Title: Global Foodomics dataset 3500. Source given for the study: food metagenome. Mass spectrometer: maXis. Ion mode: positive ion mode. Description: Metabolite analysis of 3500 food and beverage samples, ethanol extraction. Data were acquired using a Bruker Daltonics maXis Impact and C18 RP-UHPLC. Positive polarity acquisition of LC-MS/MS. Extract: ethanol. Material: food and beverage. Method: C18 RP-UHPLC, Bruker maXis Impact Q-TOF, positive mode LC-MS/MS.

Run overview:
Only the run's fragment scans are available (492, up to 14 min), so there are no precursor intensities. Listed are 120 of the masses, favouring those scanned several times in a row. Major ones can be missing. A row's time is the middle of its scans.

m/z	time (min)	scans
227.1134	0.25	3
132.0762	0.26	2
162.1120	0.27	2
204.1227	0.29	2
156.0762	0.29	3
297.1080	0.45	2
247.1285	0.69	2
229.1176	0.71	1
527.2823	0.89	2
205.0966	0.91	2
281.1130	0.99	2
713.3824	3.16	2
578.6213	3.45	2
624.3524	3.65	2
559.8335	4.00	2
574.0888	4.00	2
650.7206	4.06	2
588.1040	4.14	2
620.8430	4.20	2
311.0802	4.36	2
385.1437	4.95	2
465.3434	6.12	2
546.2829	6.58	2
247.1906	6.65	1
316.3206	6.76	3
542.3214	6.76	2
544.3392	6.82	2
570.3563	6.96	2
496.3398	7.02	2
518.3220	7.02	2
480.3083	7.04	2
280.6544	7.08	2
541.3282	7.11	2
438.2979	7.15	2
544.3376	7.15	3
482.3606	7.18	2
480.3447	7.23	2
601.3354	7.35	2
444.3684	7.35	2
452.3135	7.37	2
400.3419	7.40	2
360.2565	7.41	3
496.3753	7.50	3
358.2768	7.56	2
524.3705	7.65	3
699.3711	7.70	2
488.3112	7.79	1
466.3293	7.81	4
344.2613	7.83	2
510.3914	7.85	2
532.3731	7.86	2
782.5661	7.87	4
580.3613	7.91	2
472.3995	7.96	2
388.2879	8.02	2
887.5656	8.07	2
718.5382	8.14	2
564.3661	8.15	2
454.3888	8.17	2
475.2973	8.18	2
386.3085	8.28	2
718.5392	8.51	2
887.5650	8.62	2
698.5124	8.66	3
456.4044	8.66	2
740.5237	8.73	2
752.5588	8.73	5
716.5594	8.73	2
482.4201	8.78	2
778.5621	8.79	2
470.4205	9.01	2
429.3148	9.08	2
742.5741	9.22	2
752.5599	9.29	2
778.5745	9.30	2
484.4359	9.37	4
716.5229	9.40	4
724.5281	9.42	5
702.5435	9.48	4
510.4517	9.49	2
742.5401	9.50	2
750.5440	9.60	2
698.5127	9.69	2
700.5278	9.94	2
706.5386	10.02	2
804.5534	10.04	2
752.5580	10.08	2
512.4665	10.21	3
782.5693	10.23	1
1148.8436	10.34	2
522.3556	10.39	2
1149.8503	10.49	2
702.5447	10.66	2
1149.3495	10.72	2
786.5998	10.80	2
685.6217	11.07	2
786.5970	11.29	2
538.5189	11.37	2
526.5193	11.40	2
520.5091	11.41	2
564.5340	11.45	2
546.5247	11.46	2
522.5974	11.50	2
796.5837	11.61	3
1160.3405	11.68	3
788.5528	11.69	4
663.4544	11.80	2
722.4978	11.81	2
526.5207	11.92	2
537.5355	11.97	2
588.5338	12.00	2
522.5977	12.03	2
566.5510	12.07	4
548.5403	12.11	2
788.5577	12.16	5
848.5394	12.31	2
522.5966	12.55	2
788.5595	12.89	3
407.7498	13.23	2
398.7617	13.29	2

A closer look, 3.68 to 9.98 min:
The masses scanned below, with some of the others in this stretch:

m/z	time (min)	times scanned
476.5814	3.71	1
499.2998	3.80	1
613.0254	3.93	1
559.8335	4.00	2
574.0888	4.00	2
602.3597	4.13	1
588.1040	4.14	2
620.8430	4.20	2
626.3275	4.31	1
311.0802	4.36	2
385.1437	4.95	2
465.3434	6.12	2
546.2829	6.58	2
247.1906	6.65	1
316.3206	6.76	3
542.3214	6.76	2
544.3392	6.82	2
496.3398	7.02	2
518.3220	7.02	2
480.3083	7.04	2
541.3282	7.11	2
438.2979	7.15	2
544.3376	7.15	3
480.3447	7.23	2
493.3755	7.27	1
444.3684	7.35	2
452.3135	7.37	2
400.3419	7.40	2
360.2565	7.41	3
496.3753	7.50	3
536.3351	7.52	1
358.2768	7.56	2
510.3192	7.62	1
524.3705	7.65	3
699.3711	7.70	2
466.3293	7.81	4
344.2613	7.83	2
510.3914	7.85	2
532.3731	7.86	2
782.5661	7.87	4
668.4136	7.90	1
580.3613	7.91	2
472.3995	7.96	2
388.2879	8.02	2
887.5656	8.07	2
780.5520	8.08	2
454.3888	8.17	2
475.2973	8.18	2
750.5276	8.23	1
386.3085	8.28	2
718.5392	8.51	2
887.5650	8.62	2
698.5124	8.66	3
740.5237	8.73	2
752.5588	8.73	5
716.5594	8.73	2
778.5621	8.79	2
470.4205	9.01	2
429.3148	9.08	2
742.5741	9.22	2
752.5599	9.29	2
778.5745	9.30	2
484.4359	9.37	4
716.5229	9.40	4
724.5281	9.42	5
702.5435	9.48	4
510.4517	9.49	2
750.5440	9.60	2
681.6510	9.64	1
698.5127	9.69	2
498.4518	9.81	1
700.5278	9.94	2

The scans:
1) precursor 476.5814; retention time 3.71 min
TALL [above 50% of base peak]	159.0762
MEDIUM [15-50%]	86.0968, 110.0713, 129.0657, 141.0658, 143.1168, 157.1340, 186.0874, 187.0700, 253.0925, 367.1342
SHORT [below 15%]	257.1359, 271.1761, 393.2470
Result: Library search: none. No confident formula. Small ions: 159.0762 C6H11N2O3+, 129.0657 C5H9N2O2+, 86.0968 C5H12N+.

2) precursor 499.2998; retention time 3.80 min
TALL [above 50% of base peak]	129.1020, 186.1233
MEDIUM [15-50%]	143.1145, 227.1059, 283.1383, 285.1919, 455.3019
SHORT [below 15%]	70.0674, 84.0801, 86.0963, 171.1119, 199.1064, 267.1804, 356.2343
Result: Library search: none. No confident formula. Small ions: 129.1020 C6H13N2O+, 86.0963 C5H12N+, 84.0801 C5H10N+.

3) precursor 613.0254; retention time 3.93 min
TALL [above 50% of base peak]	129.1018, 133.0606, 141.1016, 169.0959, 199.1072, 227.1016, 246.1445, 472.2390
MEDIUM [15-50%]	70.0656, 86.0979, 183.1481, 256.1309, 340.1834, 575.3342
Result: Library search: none. No confident formula. Small ions: 129.1018 C6H13N2O+, 70.0656 C4H8N+.

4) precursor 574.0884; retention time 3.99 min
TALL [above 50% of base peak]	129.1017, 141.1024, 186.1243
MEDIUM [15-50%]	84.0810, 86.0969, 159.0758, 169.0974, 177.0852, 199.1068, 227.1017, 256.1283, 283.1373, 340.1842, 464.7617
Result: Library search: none. No confident formula. Small ions: 159.0758 C6H11N2O3+, 141.1024 C7H13N2O+, 86.0969 C5H12N+, 84.0810 C5H10N+.

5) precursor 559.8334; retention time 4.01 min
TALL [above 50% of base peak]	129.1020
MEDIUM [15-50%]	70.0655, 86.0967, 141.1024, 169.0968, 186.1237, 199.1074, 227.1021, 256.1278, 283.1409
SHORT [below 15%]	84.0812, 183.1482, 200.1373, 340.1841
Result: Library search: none. No confident formula. Small ions: 169.0968 C8H13N2O2+, 141.1024 C7H13N2O+, 129.1020 C6H13N2O+, 86.0967 C5H12N+, 84.0812 C5H10N+, 70.0655 C4H8N+.

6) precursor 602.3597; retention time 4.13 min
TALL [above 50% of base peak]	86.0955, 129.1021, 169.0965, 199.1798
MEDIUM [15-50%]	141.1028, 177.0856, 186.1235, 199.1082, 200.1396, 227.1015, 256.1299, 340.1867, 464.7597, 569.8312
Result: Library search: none. No confident formula. Small ions: 129.1021 C6H13N2O+, 86.0955 C5H12N+.

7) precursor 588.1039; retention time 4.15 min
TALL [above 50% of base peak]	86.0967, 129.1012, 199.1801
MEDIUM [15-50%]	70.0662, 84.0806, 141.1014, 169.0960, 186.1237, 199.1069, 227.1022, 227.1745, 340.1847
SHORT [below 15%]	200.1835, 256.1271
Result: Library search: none. Tentative formulas, best first: C18H27N3O17P+ 0.11. Small ions: 86.0967 C5H12N+, 84.0806 C5H10N+.

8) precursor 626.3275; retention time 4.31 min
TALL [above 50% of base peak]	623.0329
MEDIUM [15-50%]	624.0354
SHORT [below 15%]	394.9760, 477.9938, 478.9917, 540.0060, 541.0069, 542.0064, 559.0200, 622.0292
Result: Ion formula probably C31H44N7O7+. Much of the strong signal is not assigned to this ion.

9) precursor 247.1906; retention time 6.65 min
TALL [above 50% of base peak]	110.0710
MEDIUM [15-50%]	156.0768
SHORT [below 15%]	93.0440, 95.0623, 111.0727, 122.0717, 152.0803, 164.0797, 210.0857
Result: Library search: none. No confident formula. Small ions: 110.0710 C5H8N3+, 93.0440 C5H5N2+.

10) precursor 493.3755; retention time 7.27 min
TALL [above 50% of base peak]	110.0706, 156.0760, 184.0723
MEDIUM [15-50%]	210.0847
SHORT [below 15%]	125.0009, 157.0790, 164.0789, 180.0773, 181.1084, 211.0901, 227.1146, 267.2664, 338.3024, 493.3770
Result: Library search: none. No confident formula. Small ions: 156.0760 C6H10N3O2+, 110.0706 C5H8N3+.

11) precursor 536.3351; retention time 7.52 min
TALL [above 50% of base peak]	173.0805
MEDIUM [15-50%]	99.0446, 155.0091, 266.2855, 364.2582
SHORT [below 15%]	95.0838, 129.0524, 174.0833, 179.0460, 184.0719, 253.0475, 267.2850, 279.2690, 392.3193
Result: Likely formula C26H50NO8P ([M+H]+, ion C26H51NO8P+). Confidence 0.74. Class: Glycerophospholipids.
Annotated peaks:
  364.2582 = C18H39NO4P+
  179.0460 = C6H12O4P+
  173.0805 = C8H13O4+
  155.0091 = C3H8O5P+
  99.0446 = C5H7O2+

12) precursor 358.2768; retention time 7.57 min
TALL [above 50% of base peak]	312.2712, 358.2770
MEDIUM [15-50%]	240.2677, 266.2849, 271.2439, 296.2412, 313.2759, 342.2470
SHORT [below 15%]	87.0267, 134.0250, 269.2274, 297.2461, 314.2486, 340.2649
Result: Likely formula C20H39NO2S ([M+H]+, ion C20H40NO2S+). Confidence 0.78. Class: Carboxylic acids and derivatives.
Annotated peaks:
  358.2770 = precursor
  340.2649 = C20H38NOS+ loss of H2O
  314.2486 = C18H36NOS+ loss of C2H4O
  312.2712 = C19H38NS+ loss of CH2O2
  296.2412 = C18H34NS+ loss of C2H6O2
  271.2439 = C17H35S+ loss of C3H5NO2
  269.2274 = C17H33S+ loss of C3H7NO2
  240.2677 = C16H34N+
  87.0267 = C4H7S+
Structure candidates for C20H39NO2S [M+H]+, most likely first:
  CCCCCCCCCCCCCCCC1NC(C(=O)O)CCS1 (in silico), p=0.18
  other, p=0.82

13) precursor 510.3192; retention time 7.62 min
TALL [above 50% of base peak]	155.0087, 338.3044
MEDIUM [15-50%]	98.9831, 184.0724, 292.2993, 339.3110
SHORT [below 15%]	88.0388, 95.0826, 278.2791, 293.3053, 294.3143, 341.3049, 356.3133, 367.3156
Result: Likely formula C24H48NO8P ([M+H]+, ion C24H49NO8P+). Confidence 0.71. Class: Glycerophospholipids.
Annotated peaks:
  356.3133 = C21H42NO3+
  341.3049 = C21H41O3+
  338.3044 = C21H40NO2+
  294.3143 = C20H40N+
  292.2993 = C20H38N+
  98.9831 = H4O4P+
  88.0388 = C3H6NO2+
Structure candidates for C24H48NO8P [M+H]+, most likely first:
  CCCCCCCCC=CCCCCCCCCNC(COP(=O)(O)OCC(O)CO)C(=O)O, p=0.48
  other, p=0.52

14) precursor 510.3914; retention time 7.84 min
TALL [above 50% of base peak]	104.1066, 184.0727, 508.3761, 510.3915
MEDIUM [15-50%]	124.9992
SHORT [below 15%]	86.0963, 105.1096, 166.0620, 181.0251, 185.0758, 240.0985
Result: Likely formula C26H56NO6P ([M+H]+, ion C26H57NO6P+). Confidence 0.98. Class: Glycerophospholipids.
Annotated peaks:
  510.3915 = precursor
  240.0985 = C8H19NO5P+
  181.0251 = C5H10O5P+
  166.0620 = C5H13NO3P+
  124.9992 = C2H6O4P+
  104.1066 = C5H14NO+
  86.0963 = C5H12N+

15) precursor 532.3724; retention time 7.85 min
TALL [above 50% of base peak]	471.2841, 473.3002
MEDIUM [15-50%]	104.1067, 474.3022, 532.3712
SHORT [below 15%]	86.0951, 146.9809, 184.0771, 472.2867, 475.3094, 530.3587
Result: Elutes with scan 14, and together they fit one molecule, C26H56NO6P, as [M+H]+ there and [M+Na]+ here. A weak lead: LPC O-18:0, C26H56NO6P, [M+Na]+. Confidence 0.66.
Annotated peaks:
  532.3712 = precursor
  473.3002 = C23H47NaO6P+ loss of C3H9N
  146.9809 = C2H5NaO4P+
  104.1067 = C5H14NO+

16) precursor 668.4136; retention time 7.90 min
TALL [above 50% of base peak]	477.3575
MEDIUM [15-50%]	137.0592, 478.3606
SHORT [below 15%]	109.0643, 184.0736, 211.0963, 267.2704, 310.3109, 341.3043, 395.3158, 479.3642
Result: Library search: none. Tentative formulas, best first: C37H59NNaO8+ 0.29.

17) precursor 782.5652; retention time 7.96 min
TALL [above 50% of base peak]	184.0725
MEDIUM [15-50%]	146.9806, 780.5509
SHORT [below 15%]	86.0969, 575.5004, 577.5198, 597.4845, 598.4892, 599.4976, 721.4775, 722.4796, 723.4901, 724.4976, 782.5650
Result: Ion formula probably C44H81NO8P+. Confidence 0.70. Class: Glycerophospholipids.
Annotated peaks:
  782.5650 = precursor
  723.4901 = C41H72O8P+ loss of C3H9N
  575.5004 = C37H67O4+

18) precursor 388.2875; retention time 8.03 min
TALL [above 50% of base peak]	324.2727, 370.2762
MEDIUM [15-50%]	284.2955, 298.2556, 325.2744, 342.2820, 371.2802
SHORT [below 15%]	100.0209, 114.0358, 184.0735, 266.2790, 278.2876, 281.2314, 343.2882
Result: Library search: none. No confident formula. Losses from the precursor: H2O to 370.2762, CH2O2 to 342.2820.

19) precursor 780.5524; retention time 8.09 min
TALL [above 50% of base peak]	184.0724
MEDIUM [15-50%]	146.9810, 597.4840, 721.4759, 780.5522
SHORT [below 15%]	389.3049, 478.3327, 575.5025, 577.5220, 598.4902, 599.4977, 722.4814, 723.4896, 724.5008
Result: Ion formula probably C42H80NNaO8P+. Confidence 0.62. Class: Glycerophospholipids.
Annotated peaks:
  780.5522 = precursor
  723.4896 = C39H73NaO8P+ loss of C3H7N
  721.4759 = C39H71NaO8P+ loss of C3H9N
  599.4977 = C37H68NaO4+
  575.5025 = C37H67O4+
  146.9810 = C2H5NaO4P+

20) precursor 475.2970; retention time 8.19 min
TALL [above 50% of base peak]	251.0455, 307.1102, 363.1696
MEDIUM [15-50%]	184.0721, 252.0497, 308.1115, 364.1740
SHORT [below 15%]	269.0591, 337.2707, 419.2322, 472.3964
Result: Likely formula C28H43O4P ([M+H]+, ion C28H44O4P+).

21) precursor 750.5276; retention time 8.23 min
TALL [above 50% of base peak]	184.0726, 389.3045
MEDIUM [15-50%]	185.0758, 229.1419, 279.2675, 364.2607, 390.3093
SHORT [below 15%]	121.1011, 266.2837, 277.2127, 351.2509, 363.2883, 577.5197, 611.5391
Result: Ion formula probably C39H77NO10P+. Confidence 0.73.
Annotated peaks:
  577.5197 = C37H69O4+
  389.3045 = C25H41O3+
  363.2883 = C23H39O3+
  351.2509 = C21H35O4+
  279.2675 = C19H35O+
  266.2837 = C18H36N+
  229.1419 = C12H21O4+
  121.1011 = C9H13+

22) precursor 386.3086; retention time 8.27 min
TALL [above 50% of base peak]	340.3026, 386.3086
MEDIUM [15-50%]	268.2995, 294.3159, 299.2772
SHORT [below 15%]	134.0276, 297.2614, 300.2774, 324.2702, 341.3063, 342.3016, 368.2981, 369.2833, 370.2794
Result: Ion formula probably C22H44NO2S+. Confidence 0.69.
Annotated peaks:
  386.3086 = precursor
  368.2981 = C22H42NOS+ loss of H2O
  340.3026 = C21H42NS+ loss of CH2O2
  324.2702 = C20H38NS+ loss of C2H6O2
  299.2772 = C19H39S+ loss of C3H5NO2
  297.2614 = C19H37S+ loss of C3H7NO2
  294.3159 = C20H40N+ loss of C2H4O2S
  268.2995 = C18H38N+

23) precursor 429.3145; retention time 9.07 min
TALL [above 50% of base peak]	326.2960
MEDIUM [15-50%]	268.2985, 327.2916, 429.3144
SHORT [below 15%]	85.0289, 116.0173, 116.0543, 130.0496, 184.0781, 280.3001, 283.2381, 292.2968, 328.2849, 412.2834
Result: Likely formula C23H44N2O3S ([M+H]+, ion C23H45N2O3S+).

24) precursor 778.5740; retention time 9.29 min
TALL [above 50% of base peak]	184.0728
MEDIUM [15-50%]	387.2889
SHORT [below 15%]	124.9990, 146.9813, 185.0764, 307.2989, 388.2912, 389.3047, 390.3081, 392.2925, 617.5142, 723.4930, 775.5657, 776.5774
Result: Ion formula probably C45H81NO7P+.
Annotated peaks:
  389.3047 = C25H41O3+
  387.2889 = C25H39O3+

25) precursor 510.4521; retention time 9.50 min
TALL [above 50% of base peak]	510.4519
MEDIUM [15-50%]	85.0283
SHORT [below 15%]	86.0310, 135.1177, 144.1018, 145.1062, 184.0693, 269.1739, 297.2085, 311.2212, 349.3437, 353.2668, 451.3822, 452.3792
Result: A weak lead: CAR 24:1, C31H60NO4, [M]+. Confidence 0.56.
Annotated peaks:
  510.4519 = precursor
  353.2668 = C21H37O4+
  349.3437 = C24H45O+
  311.2212 = C18H31O4+
  269.1739 = C15H25O4+
  144.1018 = C7H14NO2+
  85.0283 = C4H5O2+

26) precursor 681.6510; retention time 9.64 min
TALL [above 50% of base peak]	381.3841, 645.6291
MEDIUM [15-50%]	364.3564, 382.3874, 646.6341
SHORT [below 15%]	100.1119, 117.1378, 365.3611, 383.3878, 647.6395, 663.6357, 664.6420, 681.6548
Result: Tentatively CCCCCCC(O)CCCCCCCCCCC(=O)NCCCCCCNC(=O)CCCCCCCCCCC(O)CCCCCC or a related isomer (C42H84N2O4, [M+H]+). Confidence 0.51. Class: Fatty Acyls.
Annotated peaks:
  681.6548 = precursor
  663.6357 = C42H83N2O3+ loss of H2O
  645.6291 = C42H81N2O2+ loss of 2 H2O
  381.3841 = C24H49N2O+
  364.3564 = C24H46NO+
  100.1119 = C6H14N+

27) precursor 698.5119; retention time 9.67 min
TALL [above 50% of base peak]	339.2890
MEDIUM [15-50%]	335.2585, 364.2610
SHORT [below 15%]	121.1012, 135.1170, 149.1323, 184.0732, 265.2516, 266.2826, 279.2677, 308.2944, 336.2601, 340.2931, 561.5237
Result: Likely formula C39H72NO7P ([M+H]+, ion C39H73NO7P+). Confidence 0.90. Class: Glycerophospholipids.
Annotated peaks:
  561.5237 = C37H69O3+
  339.2890 = C21H39O3+
  335.2585 = C21H35O3+
  279.2677 = C19H35O+
  266.2826 = C18H36N+
  265.2516 = C18H33O+
  135.1170 = C10H15+

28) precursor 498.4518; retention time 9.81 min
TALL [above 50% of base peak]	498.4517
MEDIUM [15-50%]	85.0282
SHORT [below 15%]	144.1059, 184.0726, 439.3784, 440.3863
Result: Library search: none. No confident formula. Losses from the precursor: C3H9N to 439.3784. Small ions: 85.0282 C4H5O2+.

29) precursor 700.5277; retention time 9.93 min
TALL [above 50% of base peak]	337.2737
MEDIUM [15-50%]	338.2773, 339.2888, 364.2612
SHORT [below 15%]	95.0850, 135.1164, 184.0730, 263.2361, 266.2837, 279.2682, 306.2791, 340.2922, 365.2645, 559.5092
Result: The ion is C39H75NO7P+. Confidence 1.00. Class: Glycerophospholipids.
Annotated peaks:
  559.5092 = C37H67O3+
  339.2888 = C21H39O3+
  337.2737 = C21H37O3+
  279.2682 = C19H35O+
  266.2837 = C18H36N+

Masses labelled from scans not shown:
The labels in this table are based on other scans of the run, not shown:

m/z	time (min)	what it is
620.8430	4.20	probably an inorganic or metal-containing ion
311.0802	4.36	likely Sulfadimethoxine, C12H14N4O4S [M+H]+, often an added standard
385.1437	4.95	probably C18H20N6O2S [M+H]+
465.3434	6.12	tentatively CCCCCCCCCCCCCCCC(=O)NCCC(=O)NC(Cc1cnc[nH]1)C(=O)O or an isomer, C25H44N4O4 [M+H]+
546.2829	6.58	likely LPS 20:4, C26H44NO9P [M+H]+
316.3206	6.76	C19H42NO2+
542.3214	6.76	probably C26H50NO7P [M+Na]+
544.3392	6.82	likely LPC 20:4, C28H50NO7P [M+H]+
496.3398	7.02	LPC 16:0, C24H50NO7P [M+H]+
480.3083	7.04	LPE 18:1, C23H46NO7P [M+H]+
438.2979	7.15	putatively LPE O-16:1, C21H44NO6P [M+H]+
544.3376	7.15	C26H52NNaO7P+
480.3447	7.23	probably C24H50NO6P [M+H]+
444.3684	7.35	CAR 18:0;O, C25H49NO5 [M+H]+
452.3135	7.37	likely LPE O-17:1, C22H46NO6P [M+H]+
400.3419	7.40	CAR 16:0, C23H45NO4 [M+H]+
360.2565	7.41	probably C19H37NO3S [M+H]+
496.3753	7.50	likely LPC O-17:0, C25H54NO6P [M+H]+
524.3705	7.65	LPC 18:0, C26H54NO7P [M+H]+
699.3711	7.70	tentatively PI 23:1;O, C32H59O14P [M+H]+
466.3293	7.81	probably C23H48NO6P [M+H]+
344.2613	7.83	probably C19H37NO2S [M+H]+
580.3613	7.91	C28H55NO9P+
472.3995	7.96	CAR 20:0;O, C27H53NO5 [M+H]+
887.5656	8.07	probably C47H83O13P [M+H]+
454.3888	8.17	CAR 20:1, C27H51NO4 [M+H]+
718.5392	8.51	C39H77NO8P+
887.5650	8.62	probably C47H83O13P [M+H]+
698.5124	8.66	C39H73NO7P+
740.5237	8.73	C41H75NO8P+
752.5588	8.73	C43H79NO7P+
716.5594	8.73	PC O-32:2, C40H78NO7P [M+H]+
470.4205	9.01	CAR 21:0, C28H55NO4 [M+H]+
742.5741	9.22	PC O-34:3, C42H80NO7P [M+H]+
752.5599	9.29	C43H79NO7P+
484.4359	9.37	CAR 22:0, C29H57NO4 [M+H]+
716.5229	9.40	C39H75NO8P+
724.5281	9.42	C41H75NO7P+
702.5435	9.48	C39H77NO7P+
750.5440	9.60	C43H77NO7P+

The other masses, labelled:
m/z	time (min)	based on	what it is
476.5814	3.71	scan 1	unlabelled
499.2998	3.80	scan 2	unlabelled
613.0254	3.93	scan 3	unlabelled
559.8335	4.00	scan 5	unlabelled
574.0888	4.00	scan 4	unlabelled
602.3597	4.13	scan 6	unlabelled
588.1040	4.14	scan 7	unlabelled
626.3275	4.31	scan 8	tentatively C31H44N7O7+ (the spectrum may be mixed)
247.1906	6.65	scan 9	unlabelled
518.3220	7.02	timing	probably [M+Na]+ of the molecule that gives 496.3398 (LPC 16:0)
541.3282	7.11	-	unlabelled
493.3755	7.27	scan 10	unlabelled
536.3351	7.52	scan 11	probably C26H50NO8P [M+H]+
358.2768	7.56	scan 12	probably C20H39NO2S [M+H]+
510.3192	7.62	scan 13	probably C24H48NO8P [M+H]+
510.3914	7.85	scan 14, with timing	probably [M+H]+ of the molecule that gives 532.3731 (tentatively LPC O-18:0)
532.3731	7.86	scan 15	tentatively LPC O-18:0, C26H56NO6P [M+Na]+
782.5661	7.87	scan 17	tentatively C44H81NO8P+
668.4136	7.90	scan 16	unlabelled
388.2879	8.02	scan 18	unlabelled
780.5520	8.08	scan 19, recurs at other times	tentatively C42H80NNaO8P+ (perhaps background, or a peak's tail)
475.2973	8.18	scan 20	probably C28H43O4P [M+H]+
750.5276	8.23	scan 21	tentatively C39H77NO10P+
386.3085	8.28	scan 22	tentatively C22H44NO2S+
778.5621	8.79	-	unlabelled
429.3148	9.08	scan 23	probably C23H44N2O3S [M+H]+
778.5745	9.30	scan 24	tentatively C45H81NO7P+
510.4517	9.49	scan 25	tentatively CAR 24:1, C31H60NO4 [M]+
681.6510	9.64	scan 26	tentatively CCCCCCC(O)CCCCCCCCCCC(=O)NCCCCCCNC(=O)CCCCCCCCCCC(O)CCCCCC or an isomer, C42H84N2O4 [M+H]+, usually a lab contaminant
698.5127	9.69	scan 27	probably C39H72NO7P [M+H]+
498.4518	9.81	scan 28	unlabelled
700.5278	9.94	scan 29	C39H75NO7P+

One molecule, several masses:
- At 7.02 min, 2 masses probably come from one molecule, LPC 16:0 (C24H50NO7P): 496.3398 [M+H]+ and 518.3220 [M+Na]+.
- At 7.86 min, 2 masses probably come from one molecule, tentatively LPC O-18:0 (C26H56NO6P): 532.3731 [M+Na]+ and 510.3914 [M+H]+.